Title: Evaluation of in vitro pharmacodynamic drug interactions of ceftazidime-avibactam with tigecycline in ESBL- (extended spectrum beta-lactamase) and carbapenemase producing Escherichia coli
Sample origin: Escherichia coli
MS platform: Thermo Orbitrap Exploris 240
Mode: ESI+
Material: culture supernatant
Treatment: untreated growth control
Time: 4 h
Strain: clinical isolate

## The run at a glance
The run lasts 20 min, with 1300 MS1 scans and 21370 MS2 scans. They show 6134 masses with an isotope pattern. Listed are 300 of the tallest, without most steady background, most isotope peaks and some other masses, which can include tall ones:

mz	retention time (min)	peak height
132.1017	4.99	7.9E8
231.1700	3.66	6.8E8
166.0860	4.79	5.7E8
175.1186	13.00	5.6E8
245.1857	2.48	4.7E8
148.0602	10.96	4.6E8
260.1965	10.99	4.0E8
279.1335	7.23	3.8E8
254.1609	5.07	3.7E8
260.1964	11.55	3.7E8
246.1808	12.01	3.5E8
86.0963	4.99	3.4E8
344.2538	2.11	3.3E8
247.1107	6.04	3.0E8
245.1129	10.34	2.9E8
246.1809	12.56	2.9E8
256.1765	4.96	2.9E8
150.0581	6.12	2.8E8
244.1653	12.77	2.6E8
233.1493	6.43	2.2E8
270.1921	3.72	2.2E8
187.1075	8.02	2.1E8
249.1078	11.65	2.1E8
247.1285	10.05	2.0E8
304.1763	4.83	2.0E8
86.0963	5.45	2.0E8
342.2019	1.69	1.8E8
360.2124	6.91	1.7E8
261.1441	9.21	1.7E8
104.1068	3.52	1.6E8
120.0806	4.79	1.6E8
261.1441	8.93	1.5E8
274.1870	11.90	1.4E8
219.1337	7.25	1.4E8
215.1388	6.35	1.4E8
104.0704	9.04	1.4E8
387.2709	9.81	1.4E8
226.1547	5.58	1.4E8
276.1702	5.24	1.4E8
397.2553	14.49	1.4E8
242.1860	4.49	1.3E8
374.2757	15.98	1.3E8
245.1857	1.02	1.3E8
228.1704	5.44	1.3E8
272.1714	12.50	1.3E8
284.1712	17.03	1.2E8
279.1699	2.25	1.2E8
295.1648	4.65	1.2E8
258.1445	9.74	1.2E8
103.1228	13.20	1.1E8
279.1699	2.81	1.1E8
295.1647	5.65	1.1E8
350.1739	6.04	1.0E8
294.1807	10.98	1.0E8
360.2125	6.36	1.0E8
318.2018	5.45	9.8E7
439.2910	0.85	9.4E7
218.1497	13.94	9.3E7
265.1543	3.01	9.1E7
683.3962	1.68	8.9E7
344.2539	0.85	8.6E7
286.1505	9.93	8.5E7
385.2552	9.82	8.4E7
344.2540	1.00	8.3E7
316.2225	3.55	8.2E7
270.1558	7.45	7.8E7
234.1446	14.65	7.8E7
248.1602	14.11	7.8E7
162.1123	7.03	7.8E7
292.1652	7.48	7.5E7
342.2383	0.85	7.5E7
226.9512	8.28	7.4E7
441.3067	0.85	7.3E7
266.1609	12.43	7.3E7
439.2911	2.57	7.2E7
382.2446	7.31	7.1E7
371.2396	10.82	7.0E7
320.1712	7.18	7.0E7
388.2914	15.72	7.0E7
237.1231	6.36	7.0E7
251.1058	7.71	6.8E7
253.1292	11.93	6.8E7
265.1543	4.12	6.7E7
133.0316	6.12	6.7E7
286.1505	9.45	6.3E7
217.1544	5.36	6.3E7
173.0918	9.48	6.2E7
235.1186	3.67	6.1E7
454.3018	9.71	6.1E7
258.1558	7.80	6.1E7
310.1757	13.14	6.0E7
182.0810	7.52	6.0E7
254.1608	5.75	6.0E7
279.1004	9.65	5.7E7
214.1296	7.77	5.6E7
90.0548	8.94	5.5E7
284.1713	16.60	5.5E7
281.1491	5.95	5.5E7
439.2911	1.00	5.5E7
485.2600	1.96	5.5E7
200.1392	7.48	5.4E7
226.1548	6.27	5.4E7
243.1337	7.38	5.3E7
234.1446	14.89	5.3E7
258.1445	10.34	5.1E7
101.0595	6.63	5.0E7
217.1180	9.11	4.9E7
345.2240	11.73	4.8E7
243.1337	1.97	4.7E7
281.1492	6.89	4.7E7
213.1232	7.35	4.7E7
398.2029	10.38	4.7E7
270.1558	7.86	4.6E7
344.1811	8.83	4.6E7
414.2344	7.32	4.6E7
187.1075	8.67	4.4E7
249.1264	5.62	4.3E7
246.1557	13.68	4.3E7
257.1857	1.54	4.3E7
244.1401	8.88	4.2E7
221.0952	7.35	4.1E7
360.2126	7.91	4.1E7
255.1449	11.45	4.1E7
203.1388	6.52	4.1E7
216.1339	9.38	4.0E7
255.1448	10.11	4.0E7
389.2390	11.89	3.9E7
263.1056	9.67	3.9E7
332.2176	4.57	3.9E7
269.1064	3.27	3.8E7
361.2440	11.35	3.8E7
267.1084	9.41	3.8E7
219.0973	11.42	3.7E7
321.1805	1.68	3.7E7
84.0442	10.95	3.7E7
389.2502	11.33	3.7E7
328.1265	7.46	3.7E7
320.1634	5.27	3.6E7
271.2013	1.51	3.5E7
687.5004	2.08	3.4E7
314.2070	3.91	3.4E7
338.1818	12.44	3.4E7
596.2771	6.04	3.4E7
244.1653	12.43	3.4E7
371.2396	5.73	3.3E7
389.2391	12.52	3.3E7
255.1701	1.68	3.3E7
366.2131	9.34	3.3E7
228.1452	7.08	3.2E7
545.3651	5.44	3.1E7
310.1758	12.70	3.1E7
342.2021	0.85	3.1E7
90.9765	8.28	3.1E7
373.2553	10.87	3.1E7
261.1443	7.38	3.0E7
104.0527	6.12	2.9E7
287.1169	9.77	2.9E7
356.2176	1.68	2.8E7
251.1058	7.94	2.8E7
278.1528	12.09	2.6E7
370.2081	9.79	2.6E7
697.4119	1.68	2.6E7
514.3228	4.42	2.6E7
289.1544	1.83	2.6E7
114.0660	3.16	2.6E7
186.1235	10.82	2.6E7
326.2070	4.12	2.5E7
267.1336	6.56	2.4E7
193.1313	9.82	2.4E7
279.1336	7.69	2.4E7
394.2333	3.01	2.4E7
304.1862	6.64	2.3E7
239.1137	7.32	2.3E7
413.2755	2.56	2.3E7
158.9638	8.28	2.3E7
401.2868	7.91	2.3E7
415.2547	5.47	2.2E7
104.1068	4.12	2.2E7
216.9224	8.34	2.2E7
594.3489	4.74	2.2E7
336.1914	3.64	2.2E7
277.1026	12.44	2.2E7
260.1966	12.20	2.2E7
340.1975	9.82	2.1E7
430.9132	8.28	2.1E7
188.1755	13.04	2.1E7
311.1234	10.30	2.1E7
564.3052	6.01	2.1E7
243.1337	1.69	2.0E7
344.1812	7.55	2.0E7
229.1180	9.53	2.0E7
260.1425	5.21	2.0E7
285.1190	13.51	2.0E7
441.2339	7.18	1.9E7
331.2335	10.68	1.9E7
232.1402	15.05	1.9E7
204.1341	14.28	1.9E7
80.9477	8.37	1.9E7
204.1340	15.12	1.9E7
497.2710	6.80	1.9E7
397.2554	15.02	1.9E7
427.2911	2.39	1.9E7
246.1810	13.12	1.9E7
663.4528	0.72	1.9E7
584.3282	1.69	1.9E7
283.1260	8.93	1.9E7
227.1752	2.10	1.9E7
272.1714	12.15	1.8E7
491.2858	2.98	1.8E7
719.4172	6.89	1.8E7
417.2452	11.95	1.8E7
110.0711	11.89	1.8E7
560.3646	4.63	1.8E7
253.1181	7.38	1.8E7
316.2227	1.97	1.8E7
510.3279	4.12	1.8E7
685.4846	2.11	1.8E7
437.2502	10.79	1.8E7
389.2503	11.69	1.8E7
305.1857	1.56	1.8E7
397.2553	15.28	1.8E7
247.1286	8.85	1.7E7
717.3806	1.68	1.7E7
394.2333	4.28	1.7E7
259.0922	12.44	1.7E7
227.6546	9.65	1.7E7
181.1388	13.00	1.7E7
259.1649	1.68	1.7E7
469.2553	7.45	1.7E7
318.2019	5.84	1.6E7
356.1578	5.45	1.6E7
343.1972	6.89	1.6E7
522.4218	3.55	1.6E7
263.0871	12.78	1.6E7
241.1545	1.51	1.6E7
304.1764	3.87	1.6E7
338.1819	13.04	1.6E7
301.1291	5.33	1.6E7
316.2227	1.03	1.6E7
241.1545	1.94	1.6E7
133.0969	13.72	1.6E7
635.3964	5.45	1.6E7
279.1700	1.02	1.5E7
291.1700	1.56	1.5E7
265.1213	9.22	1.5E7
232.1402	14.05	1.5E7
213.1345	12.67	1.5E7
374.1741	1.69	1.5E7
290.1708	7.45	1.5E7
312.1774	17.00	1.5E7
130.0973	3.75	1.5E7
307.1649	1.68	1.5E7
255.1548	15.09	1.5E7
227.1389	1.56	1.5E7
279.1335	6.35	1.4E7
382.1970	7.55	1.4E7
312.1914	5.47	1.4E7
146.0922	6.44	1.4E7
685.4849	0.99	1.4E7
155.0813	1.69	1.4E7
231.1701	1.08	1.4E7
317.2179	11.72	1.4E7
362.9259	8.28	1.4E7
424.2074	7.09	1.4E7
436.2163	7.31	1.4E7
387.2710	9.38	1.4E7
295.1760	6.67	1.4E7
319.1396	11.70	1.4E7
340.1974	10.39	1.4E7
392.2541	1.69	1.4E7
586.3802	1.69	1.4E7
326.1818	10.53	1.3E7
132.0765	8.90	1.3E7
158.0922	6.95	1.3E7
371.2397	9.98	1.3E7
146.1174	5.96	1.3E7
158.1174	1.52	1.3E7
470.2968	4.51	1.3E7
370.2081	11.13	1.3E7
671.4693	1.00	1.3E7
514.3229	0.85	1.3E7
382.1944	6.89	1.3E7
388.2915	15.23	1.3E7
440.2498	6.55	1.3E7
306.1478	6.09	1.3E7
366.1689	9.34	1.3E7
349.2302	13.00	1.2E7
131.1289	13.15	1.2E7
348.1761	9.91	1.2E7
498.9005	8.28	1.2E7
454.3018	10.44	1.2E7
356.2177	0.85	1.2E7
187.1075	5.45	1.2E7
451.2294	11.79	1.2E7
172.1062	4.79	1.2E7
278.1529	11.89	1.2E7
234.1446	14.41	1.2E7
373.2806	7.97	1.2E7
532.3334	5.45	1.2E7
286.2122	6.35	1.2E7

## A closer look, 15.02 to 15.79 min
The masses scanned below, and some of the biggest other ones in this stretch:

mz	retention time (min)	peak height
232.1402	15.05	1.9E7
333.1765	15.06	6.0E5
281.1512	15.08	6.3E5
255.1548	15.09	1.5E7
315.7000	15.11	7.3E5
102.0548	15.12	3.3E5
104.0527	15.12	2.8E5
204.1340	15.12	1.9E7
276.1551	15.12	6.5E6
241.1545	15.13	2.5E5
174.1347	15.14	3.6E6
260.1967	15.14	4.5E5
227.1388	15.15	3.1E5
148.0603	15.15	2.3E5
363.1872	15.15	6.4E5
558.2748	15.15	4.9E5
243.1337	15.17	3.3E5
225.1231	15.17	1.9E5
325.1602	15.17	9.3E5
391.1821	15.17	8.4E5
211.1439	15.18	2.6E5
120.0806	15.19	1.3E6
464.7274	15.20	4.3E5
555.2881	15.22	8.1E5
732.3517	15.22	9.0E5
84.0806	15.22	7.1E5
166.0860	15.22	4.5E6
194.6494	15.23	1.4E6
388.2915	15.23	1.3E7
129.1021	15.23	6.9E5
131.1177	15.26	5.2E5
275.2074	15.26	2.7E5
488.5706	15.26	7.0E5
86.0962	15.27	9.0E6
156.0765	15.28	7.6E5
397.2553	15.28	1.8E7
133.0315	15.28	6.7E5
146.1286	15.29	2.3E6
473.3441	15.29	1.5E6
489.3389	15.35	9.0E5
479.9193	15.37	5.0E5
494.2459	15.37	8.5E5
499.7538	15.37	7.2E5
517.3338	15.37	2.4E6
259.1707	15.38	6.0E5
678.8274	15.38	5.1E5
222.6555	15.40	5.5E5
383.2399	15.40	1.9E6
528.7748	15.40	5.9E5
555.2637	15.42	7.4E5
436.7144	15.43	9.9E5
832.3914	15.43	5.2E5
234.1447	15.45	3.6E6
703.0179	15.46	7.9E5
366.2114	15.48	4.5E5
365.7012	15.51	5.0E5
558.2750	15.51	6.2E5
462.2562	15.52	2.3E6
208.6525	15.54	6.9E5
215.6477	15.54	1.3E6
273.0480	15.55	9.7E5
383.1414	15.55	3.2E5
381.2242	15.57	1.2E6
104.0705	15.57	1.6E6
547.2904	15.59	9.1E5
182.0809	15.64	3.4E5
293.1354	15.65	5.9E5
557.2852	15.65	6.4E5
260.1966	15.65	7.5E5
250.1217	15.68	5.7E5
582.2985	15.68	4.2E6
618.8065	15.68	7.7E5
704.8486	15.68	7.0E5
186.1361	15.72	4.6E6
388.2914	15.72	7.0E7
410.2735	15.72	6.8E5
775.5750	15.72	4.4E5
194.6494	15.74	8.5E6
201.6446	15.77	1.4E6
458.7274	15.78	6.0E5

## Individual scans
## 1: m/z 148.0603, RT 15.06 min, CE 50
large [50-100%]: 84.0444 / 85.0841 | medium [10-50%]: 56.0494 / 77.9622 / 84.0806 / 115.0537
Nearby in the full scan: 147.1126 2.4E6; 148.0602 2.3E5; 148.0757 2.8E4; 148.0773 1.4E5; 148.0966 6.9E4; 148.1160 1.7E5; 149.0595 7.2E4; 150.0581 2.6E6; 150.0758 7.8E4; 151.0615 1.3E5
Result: Composition C5H10NO4+; not identified further. May be an in-source fragment. The spectrum may be mixed.

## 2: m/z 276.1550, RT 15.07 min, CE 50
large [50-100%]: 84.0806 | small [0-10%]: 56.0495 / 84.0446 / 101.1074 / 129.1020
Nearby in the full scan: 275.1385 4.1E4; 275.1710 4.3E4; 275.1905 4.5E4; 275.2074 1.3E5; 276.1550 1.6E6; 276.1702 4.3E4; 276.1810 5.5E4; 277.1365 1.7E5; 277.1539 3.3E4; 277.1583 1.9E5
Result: [M+H]+ of C11H21N3O5; a weak lead is lysylglutamic acid, NCCCCC(N)C(=O)NC(CCC(=O)O)C(=O)O or something close to it. Class: Carboxylic acids and derivatives.
Annotated peaks:
- m/z 84.0806 C5H10N+
- m/z 129.1020 C6H13N2O+

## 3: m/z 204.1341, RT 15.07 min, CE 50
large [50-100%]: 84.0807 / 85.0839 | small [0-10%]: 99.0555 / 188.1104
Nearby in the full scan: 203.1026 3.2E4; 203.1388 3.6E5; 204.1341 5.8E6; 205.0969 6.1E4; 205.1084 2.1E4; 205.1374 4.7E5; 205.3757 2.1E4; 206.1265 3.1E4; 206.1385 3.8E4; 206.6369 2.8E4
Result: Likely formula C8H17N3O3 ([M+H]+, ion C8H18N3O3+). Much of the strong signal is not assigned to this ion.

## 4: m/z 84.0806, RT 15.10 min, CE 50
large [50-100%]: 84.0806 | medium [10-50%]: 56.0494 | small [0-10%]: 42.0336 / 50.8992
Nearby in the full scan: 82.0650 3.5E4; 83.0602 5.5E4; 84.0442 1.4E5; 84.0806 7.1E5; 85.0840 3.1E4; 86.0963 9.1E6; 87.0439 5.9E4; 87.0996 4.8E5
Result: Composition C5H10N+; not identified further. May be an in-source fragment.
Annotated peaks:
- m/z 42.0336 C2H4N+ (loss of C3H6)
- m/z 56.0494 C3H6N+ (loss of C2H4)
- m/z 84.0806 precursor

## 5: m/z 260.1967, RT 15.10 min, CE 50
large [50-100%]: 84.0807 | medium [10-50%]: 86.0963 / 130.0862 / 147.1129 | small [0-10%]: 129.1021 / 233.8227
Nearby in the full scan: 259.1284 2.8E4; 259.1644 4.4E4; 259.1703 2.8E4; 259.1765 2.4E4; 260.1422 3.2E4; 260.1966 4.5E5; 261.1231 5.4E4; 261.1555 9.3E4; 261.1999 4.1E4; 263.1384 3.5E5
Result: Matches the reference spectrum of H-Lys-Leu-OH. Formula C12H25N3O3, ion [M+H]+, structure CC(C)CC(NC(=O)C(N)CCCCN)C(=O)O. The isomer isoleucyl-lysine (CCC(C)C(N)C(=O)NC(CCCCN)C(=O)O) fits about as well. Compound class: Organic acids and derivatives > Carboxylic acids and derivatives.
Annotated peaks:
- m/z 84.0807 C5H10N+
- m/z 86.0963 C5H12N+
- m/z 129.1021 C6H13N2O+
- m/z 130.0862 C6H12NO2+
- m/z 147.1129 C6H15N2O2+

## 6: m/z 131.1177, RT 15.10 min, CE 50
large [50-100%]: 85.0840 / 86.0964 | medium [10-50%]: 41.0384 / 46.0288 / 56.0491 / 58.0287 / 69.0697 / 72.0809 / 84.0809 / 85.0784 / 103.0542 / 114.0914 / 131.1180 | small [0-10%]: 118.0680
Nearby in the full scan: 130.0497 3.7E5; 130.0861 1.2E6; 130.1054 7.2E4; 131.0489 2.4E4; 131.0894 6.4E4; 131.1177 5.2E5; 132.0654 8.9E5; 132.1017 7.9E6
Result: Likely formula C6H14N2O ([M+H]+, ion C6H15N2O+). Class: Carboxylic acids and derivatives.
Candidates for C6H14N2O [M+H]+, with the chance of each:
- N-(5-aminopentyl)formamide, NCCCCCNC=O (0.45)
- other (0.55)
Annotated peaks:
- m/z 41.0384 C3H5+ (loss of C3H10N2O)
- m/z 46.0288 CH4NO+ (loss of C5H11N)
- m/z 56.0491 C3H6N+ (loss of C3H9NO)
- m/z 58.0287 C2H4NO+ (loss of C4H11N)
- m/z 69.0697 C5H9+ (loss of CH6N2O)
- m/z 72.0809 C4H10N+ (loss of C2H5NO)
- m/z 84.0809 C5H10N+ (loss of CH5NO)
- m/z 86.0964 C5H12N+ (loss of CH3NO)
- m/z 114.0914 C6H12NO+ (loss of NH3)
- m/z 131.1180 precursor

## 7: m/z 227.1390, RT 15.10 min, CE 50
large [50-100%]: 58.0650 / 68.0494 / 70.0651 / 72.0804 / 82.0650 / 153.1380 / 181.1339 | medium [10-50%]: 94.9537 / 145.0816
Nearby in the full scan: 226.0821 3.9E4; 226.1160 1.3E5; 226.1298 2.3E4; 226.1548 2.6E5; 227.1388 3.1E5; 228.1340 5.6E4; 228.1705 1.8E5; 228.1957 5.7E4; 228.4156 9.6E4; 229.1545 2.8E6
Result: Likely formula C11H18N2O3 ([M+H]+, ion C11H19N2O3+). Class: Carboxylic acids and derivatives.
Candidates for C11H18N2O3 [M+H]+, with the chance of each:
- cyclo(L-Leu-L-4-Hyp), CC(C)CC1NC(=O)C2CC(O)CN2C1=O (0.12)
- CC(C)CC1NC(=O)C2C(O)CCN2C1=O (0.10)
- CCC(C)C1NC(=O)C2C(O)CCN2C1=O (0.07)
- CCC(C)C1NC(=O)C2CCC(O)N2C1=O (0.04)
- Staphyloamide A, CCC(C)C1NC(=O)C2(O)CCCN2C1=O (0.04)
- other (0.63)
Annotated peaks:
- m/z 58.0650 C3H8N+
- m/z 68.0494 C4H6N+
- m/z 70.0651 C4H8N+
- m/z 72.0804 C4H10N+
- m/z 82.0650 C5H8N+
- m/z 153.1380 C9H17N2+ (loss of C2H2O3)
- m/z 181.1339 C10H17N2O+ (loss of CH2O2)

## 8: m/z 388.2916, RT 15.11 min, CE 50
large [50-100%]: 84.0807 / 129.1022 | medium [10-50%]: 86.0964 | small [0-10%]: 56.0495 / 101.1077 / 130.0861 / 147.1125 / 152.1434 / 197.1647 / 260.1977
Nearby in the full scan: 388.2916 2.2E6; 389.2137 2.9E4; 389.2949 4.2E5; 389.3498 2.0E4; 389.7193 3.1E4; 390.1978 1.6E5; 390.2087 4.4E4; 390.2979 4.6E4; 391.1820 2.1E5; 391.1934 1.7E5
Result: Likely formula C18H37N5O4 ([M+H]+, ion C18H38N5O4+).
Candidates for C18H37N5O4 [M+H]+, with the chance of each:
- lysylleucyllysine, CC(C)CC(NC(=O)C(N)CCCCN)C(=O)NC(CCCCN)C(=O)O (0.13)
- leucyllysyllysine, CC(C)CC(N)C(=O)NC(CCCCN)C(=O)NC(CCCCN)C(=O)O (0.04)
- lysylisoleucyllysine, CCC(C)C(NC(=O)C(N)CCCCN)C(=O)NC(CCCCN)C(=O)O (0.04)
- other (0.79)
Annotated peaks:
- m/z 84.0807 C5H10N+
- m/z 86.0964 C5H12N+
- m/z 101.1077 C5H13N2+
- m/z 129.1022 C6H13N2O+
- m/z 130.0861 C6H12NO2+
- m/z 147.1125 C6H15N2O2+
- m/z 197.1647 C11H21N2O+

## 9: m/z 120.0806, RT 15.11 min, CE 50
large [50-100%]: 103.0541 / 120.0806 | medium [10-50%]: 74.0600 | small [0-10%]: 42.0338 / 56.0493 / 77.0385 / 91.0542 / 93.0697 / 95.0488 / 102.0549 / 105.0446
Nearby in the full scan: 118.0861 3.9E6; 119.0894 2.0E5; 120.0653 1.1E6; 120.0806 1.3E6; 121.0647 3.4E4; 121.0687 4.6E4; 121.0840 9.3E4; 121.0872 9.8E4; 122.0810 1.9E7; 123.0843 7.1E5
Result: Composition C8H10N+; not identified further. May be an in-source fragment.
Annotated peaks:
- m/z 56.0493 C3H6N+ (loss of C5H4)
- m/z 77.0385 C6H5+ (loss of C2H5N)
- m/z 91.0542 C7H7+ (loss of CH3N)
- m/z 93.0697 C7H9+ (loss of HCN)
- m/z 103.0541 C8H7+ (loss of NH3)
- m/z 120.0806 precursor

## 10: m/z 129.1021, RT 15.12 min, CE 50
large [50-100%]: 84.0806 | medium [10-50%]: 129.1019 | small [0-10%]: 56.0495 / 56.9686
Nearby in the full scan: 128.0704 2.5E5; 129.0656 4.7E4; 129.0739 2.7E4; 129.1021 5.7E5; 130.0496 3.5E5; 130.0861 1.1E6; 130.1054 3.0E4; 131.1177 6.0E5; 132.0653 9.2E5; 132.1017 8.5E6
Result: Composition C6H13N2O+; not identified further. Class: Carboxylic acids and derivatives. May be an in-source fragment.
Annotated peaks:
- m/z 84.0806 C5H10N+ (loss of CH3NO)
- m/z 129.1019 precursor

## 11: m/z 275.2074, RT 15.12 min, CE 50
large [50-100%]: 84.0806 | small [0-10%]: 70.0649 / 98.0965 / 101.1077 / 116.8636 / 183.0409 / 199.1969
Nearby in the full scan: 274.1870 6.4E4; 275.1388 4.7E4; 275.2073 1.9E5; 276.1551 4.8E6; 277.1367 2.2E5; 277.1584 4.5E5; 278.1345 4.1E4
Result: Likely formula C12H26N4O3 ([M+H]+, ion C12H27N4O3+). Class: Carboxylic acids and derivatives.
Annotated peaks:
- m/z 70.0649 C4H8N+
- m/z 84.0806 C5H10N+
- m/z 98.0965 C6H12N+
- m/z 101.1077 C5H13N2+

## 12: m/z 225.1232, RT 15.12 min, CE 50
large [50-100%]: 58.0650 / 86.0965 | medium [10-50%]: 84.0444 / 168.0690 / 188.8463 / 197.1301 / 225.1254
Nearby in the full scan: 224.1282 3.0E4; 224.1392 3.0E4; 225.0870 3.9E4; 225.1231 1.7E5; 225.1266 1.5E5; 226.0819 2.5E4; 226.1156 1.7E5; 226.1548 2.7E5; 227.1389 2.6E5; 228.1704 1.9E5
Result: Composition C11H17N2O3+; not identified further.
Annotated peaks:
- m/z 58.0650 C3H8N+
- m/z 84.0444 C4H6NO+
- m/z 86.0965 C5H12N+
- m/z 225.1254 precursor

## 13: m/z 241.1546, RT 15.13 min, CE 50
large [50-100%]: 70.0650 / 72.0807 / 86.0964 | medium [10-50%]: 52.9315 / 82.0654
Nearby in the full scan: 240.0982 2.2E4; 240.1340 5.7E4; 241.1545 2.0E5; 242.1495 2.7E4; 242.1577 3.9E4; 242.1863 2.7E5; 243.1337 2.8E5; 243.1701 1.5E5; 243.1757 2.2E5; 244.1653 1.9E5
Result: Composition C12H21N2O3+; not identified further.
Annotated peaks:
- m/z 70.0650 C4H8N+
- m/z 72.0807 C4H10N+
- m/z 82.0654 C5H8N+
- m/z 86.0964 C5H12N+

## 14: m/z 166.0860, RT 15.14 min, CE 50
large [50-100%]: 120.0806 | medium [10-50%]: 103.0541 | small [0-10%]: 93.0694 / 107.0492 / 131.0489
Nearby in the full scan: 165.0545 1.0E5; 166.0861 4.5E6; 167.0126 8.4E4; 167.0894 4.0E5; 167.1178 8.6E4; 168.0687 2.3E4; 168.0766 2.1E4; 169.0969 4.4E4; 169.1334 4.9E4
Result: [M+H]+ of Phenylalanine (C9H11NO2); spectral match. NC(Cc1ccccc1)C(=O)O.
Annotated peaks:
- m/z 93.0694 C7H9+ (loss of C2H3NO2)
- m/z 103.0541 C8H7+ (loss of CH5NO2)
- m/z 107.0492 C7H7O+ (loss of C2H5NO)
- m/z 120.0806 C8H10N+ (loss of CH2O2)
- m/z 131.0489 C9H7O+ (loss of H2O + NH3)

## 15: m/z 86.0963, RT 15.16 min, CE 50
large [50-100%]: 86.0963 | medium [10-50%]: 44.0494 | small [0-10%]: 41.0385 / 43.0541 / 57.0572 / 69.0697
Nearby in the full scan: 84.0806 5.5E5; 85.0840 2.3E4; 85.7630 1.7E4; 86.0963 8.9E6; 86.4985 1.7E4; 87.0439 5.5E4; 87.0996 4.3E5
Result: Composition C5H12N+; not identified further.
Annotated peaks:
- m/z 41.0385 C3H5+ (loss of C2H7N)
- m/z 43.0541 C3H7+ (loss of C2H5N)
- m/z 44.0494 C2H6N+ (loss of C3H6)
- m/z 69.0697 C5H9+ (loss of NH3)
- m/z 86.0963 precursor

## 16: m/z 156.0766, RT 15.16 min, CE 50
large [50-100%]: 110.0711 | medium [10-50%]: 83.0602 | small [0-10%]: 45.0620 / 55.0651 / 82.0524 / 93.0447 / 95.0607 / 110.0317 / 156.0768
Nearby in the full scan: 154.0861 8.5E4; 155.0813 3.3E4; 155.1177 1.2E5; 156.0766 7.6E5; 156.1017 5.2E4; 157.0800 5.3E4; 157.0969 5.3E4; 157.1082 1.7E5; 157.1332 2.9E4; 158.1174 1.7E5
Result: [M+H]+ of histidine (C6H9N3O2); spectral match. NC(Cc1cnc[nH]1)C(=O)O.
Annotated peaks:
- m/z 83.0602 C4H7N2+ (piece *Cc1cnc[nH]1)
- m/z 93.0447 C5H5N2+ (loss of CH5NO2)
- m/z 95.0607 C5H7N2+ (loss of CH3NO2)
- m/z 110.0711 C5H8N3+ histidine immonium
- m/z 156.0768 precursor

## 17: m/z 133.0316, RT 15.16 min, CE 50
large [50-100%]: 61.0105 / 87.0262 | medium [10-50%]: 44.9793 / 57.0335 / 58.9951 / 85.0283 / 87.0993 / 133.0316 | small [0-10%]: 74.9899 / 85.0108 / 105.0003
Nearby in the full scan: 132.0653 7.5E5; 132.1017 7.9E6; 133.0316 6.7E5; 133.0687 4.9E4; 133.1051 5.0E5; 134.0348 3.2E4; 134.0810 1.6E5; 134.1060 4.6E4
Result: Composition C5H9O2S+; not identified further.
Annotated peaks:
- m/z 44.9793 CHS+ (loss of C4H8O2)
- m/z 57.0335 C3H5O+ (loss of C2H4OS)
- m/z 58.9951 C2H3S+ (loss of C3H6O2)
- m/z 61.0105 C2H5S+ (loss of C3H4O2)
- m/z 74.9899 C2H3OS+ (loss of C3H6O)
- m/z 85.0108 C4H5S+ (loss of CH4O2)
- m/z 85.0283 C4H5O2+ (loss of CH4S)
- m/z 87.0262 C4H7S+ (loss of CH2O2)
- m/z 105.0003 C3H5O2S+ (loss of C2H4)
- m/z 133.0316 precursor

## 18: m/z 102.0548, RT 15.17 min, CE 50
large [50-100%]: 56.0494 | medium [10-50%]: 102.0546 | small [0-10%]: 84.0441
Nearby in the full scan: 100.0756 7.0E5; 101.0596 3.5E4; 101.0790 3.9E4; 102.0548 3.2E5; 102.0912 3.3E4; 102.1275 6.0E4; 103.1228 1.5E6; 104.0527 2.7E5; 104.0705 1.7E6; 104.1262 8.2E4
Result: Composition C4H8NO2+; not identified further. May be an in-source fragment.
Annotated peaks:
- m/z 56.0494 C3H6N+ (loss of CH2O2)
- m/z 84.0441 C4H6NO+ (loss of H2O)
- m/z 102.0546 precursor

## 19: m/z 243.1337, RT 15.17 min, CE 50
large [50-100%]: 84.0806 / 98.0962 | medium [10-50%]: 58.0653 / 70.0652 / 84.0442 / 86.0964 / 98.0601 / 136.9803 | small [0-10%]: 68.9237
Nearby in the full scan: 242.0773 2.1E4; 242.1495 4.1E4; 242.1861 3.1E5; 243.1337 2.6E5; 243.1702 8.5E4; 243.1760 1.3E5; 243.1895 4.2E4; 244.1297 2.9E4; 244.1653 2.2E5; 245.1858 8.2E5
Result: Composition C11H19N2O4+; not identified further.
Annotated peaks:
- m/z 58.0653 C3H8N+
- m/z 70.0652 C4H8N+
- m/z 84.0442 C4H6NO+
- m/z 84.0806 C5H10N+
- m/z 86.0964 C5H12N+
- m/z 98.0601 C5H8NO+
- m/z 98.0962 C6H12N+

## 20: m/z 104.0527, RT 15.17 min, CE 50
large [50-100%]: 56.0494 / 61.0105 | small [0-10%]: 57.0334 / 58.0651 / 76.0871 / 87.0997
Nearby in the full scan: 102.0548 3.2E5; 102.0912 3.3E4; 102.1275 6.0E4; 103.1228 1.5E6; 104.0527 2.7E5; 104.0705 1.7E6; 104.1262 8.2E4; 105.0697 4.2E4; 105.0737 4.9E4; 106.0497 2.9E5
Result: Composition C4H10NS+; not identified further. May be an in-source fragment.
Annotated peaks:
- m/z 56.0494 C3H6N+ (loss of CH4S)
- m/z 58.0651 C3H8N+ (loss of CH2S)
- m/z 61.0105 C2H5S+ (loss of C2H5N)

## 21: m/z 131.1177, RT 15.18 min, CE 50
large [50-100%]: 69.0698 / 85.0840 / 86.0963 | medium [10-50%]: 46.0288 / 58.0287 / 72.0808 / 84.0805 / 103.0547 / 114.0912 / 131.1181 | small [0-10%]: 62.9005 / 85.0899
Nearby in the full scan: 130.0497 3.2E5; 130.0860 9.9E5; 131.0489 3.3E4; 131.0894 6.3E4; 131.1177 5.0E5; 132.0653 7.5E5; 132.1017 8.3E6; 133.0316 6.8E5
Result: Likely formula C6H14N2O ([M+H]+, ion C6H15N2O+). Class: Carboxylic acids and derivatives.
Candidates for C6H14N2O [M+H]+, with the chance of each:
- N-(5-aminopentyl)formamide, NCCCCCNC=O (0.45)
- other (0.55)
Annotated peaks:
- m/z 46.0288 CH4NO+ (loss of C5H11N)
- m/z 58.0287 C2H4NO+ (loss of C4H11N)
- m/z 69.0698 C5H9+ (loss of CH6N2O)
- m/z 72.0808 C4H10N+ (loss of C2H5NO)
- m/z 84.0805 C5H10N+ (loss of CH5NO)
- m/z 86.0963 C5H12N+ (loss of CH3NO)
- m/z 114.0912 C6H12NO+ (loss of NH3)
- m/z 131.1181 precursor

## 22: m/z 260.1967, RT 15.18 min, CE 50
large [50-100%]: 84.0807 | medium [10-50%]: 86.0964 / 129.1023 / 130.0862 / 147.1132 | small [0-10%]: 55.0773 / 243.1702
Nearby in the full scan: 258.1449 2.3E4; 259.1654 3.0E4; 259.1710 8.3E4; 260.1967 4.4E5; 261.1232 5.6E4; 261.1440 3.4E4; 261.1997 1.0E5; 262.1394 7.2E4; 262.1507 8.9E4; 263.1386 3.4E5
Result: [M+H]+, C12H25N3O3, CC(C)CC(NC(=O)C(N)CCCCN)C(=O)O, H-Lys-Leu-OH [level 2] Could also be Lysyl-Isoleucine (CCC(C)C(NC(=O)C(N)CCCCN)C(=O)O). Compound class: Organic acids and derivatives > Carboxylic acids and derivatives.
Annotated peaks:
- m/z 84.0807 C5H10N+
- m/z 86.0964 C5H12N+
- m/z 129.1023 C6H13N2O+
- m/z 130.0862 C6H12NO2+
- m/z 147.1132 C6H15N2O2+
- m/z 243.1702 C12H23N2O3+ (loss of NH3)

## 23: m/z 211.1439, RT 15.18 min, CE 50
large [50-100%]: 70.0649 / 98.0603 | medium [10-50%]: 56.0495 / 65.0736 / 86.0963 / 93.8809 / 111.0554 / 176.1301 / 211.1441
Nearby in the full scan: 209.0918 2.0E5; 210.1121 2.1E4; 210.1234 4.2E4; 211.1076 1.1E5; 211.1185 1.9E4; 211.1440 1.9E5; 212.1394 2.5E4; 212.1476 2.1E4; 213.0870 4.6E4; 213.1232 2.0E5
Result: Composition C11H19N2O2+; not identified further.
Annotated peaks:
- m/z 56.0495 C3H6N+
- m/z 70.0649 C4H8N+
- m/z 86.0963 C5H12N+
- m/z 98.0603 C5H8NO+
- m/z 111.0554 C5H7N2O+
- m/z 176.1301 C11H16N2+•
- m/z 211.1441 precursor

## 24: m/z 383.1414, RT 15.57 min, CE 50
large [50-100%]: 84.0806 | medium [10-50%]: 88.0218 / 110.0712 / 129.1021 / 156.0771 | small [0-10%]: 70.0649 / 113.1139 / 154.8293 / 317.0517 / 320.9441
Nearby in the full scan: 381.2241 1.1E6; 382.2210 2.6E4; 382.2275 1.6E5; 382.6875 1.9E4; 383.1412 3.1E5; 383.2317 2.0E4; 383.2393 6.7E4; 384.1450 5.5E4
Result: Low-mass fragments fit 156.0771 C6H10N3O2+, 129.1021 C6H13N2O+, 110.0712 C5H8N3+, 84.0806 C5H10N+, 70.0649 C4H8N+. Commonly read as 110.0712 (histidine immonium), 84.0806 (lysine or pipecolate immonium), though other structures fit. Formula: undetermined. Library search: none.

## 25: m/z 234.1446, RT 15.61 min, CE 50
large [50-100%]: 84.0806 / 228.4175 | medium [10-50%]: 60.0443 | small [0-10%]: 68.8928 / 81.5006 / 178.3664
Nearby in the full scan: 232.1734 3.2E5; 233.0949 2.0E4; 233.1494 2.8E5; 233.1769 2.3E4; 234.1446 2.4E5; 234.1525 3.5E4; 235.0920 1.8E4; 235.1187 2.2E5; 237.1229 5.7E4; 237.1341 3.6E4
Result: Likely formula C9H19N3O4 ([M+H]+, ion C9H20N3O4+). Class: Carboxylic acids and derivatives.
Candidates for C9H19N3O4 [M+H]+, with the chance of each:
- Lysyl-serine, NCCCCC(N)C(=O)NC(CO)C(=O)O (0.42)
- Seryl-lysine, NCCCCC(NC(=O)C(N)CO)C(=O)O (0.06)
- other (0.52)
Annotated peaks:
- m/z 60.0443 C2H6NO+
- m/z 84.0806 C5H10N+

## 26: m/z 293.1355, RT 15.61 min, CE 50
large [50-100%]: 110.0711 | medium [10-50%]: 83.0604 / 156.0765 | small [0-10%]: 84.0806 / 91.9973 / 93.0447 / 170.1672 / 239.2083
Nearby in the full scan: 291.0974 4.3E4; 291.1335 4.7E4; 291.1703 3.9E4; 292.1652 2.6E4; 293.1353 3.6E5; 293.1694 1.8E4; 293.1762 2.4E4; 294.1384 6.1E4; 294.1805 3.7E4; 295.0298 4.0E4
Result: [M+H]+ of C12H16N6O3; probably His-his, NC(Cc1c[nH]cn1)C(=O)NC(Cc1c[nH]cn1)C(=O)O or a near isomer.
Annotated peaks:
- m/z 83.0604 C4H7N2+
- m/z 84.0806 C5H10N+
- m/z 93.0447 C5H5N2+
- m/z 110.0711 C5H8N3+
- m/z 156.0765 C6H10N3O2+

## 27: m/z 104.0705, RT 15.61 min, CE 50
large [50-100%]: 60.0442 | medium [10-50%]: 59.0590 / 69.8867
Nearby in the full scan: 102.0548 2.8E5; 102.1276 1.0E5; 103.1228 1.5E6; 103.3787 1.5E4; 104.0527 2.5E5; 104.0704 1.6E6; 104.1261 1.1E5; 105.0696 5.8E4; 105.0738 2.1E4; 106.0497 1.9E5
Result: Likely formula C4H9NO2 ([M+H]+, ion C4H10NO2+).
Annotated peaks:
- m/z 60.0442 C2H6NO+ (loss of C2H4O)

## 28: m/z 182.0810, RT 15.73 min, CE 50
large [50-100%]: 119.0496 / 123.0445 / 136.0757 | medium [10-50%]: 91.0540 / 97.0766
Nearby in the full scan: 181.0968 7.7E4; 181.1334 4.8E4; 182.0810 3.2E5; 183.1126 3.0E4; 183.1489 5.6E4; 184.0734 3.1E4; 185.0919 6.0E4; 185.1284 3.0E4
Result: [M+H]+ of C9H11NO3; a weak lead is Tyrosine, NC(Cc1ccc(O)cc1)C(=O)O or something close to it.
Candidates for C9H11NO3 [M+H]+, with the chance of each:
- Tyrosine, NC(Cc1ccc(O)cc1)C(=O)O (0.43)
- o-Tyrosine, NC(Cc1ccccc1O)C(=O)O (0.04)
- 3-Hydroxyphenylalanine, NC(Cc1cccc(O)c1)C(=O)O (0.04)
- other (0.49)
Annotated peaks:
- m/z 91.0540 C7H7+ (loss of C2H5NO3)
- m/z 119.0496 C8H7O+ (loss of CH5NO2)
- m/z 123.0445 C7H7O2+ (loss of C2H5NO)
- m/z 136.0757 C8H10NO+ (loss of CH2O2)

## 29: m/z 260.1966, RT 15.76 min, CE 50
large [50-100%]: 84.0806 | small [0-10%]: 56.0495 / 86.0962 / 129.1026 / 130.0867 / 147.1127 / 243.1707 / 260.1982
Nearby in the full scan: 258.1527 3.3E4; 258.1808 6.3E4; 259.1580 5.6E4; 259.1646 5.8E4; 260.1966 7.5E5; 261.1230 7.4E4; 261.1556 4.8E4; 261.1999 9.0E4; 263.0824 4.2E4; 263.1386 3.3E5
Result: Putatively H-Lys-Leu-OH (C12H25N3O3, [M+H]+): C(N)(CCCCN)C(=O)NC(CC(C)C)C(=O)O Stereochemistry is not determined.
Annotated peaks:
- m/z 56.0495 C3H6N+
- m/z 84.0806 C5H10N+
- m/z 86.0962 C5H12N+
- m/z 129.1026 C6H13N2O+
- m/z 130.0867 C6H12NO2+
- m/z 147.1127 C6H15N2O2+
- m/z 243.1707 C12H23N2O3+ (loss of NH3)
- m/z 260.1982 precursor

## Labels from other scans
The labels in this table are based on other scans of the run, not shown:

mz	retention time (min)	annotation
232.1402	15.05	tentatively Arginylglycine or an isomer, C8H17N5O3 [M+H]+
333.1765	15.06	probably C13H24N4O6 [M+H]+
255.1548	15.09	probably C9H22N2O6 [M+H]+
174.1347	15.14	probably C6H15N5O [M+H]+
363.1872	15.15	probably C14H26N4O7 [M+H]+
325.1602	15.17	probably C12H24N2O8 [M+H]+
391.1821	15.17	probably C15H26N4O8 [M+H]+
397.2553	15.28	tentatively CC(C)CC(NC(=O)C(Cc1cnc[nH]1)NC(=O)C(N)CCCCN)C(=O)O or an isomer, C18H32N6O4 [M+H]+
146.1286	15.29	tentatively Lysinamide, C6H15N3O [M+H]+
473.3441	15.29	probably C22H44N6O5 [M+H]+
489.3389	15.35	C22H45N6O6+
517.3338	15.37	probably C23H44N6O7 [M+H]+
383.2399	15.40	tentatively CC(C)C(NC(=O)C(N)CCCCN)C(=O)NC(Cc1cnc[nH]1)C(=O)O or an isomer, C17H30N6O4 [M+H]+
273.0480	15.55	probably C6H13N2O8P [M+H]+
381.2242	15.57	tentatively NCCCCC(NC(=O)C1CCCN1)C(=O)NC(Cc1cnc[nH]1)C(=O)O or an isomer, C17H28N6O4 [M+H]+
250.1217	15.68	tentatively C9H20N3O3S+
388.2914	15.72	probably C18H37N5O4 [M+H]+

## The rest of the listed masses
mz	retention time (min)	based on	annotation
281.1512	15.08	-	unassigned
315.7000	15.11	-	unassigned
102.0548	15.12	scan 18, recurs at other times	C4H8NO2+ (perhaps background, or a peak's tail)
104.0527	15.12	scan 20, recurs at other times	C4H10NS+ (perhaps background, or a peak's tail)
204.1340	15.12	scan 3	probably C8H17N3O3 [M+H]+ (the spectrum may be mixed)
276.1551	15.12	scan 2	tentatively lysylglutamic acid or an isomer, C11H21N3O5 [M+H]+
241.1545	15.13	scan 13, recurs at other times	C12H21N2O3+ (perhaps background, or a peak's tail)
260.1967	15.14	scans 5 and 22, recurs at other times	putatively H-Lys-Leu-OH or an isomer, C12H25N3O3 [M+H]+ (perhaps background, or a peak's tail)
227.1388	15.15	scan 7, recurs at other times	probably C11H18N2O3 [M+H]+ (perhaps background, or a peak's tail)
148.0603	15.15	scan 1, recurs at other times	probably C5H10NO4+ (the spectrum may be mixed) (perhaps background, or a peak's tail)
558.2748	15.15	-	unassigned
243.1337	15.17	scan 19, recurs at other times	C11H19N2O4+ (perhaps background, or a peak's tail)
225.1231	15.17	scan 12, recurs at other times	C11H17N2O3+ (perhaps background, or a peak's tail)
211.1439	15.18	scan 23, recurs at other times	C11H19N2O2+ (perhaps background, or a peak's tail)
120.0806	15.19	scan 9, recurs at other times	C8H10N+ (perhaps background, or a peak's tail)
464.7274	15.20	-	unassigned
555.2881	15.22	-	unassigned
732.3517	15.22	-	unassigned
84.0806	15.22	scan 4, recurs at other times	C5H10N+ (perhaps background, or a peak's tail)
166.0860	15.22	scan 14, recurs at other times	putatively Phenylalanine, C9H11NO2 [M+H]+ (perhaps background, or a peak's tail)
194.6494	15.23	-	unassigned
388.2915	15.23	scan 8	probably C18H37N5O4 [M+H]+
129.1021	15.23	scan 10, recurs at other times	C6H13N2O+ (perhaps background, or a peak's tail)
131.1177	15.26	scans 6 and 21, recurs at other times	probably C6H14N2O [M+H]+ (perhaps background, or a peak's tail)
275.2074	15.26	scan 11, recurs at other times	probably C12H26N4O3 [M+H]+ (perhaps background, or a peak's tail)
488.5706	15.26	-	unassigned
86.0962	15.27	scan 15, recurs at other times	C5H12N+ (perhaps background, or a peak's tail)
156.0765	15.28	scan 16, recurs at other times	putatively histidine, C6H9N3O2 [M+H]+ (perhaps background, or a peak's tail)
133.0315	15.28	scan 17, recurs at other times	C5H9O2S+ (perhaps background, or a peak's tail)
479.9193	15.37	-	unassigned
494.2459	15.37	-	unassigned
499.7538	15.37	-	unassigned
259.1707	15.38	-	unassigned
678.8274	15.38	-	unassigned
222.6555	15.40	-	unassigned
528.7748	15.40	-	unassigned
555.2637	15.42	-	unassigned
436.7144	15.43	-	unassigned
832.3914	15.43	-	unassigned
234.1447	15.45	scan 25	probably C9H19N3O4 [M+H]+
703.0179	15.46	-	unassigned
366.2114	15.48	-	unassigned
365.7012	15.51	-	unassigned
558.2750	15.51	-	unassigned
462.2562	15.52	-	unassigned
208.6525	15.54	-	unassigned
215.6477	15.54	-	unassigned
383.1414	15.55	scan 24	unassigned
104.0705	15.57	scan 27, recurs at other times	probably C4H9NO2 [M+H]+ (perhaps background, or a peak's tail)
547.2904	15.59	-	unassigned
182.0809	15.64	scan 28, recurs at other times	tentatively Tyrosine or an isomer, C9H11NO3 [M+H]+ (perhaps background, or a peak's tail)
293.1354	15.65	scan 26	likely His-his or an isomer, C12H16N6O3 [M+H]+
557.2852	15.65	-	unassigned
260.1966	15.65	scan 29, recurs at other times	putatively H-Lys-Leu-OH or an isomer, C12H25N3O3 [M+H]+ (perhaps background, or a peak's tail)
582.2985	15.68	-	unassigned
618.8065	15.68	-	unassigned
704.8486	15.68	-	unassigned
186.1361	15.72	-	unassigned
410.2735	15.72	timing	probably [M+Na]+ of the molecule that gives 388.2914 (C18H37N5O4)
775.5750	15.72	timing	probably [2M+H]+ of the molecule that gives 388.2914 (C18H37N5O4)
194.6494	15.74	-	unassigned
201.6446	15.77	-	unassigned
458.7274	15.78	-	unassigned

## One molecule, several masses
- At 15.72 min, 3 masses probably come from one molecule, C18H37N5O4: 388.2914 [M+H]+, 410.2735 [M+Na]+ and 775.5750 [2M+H]+.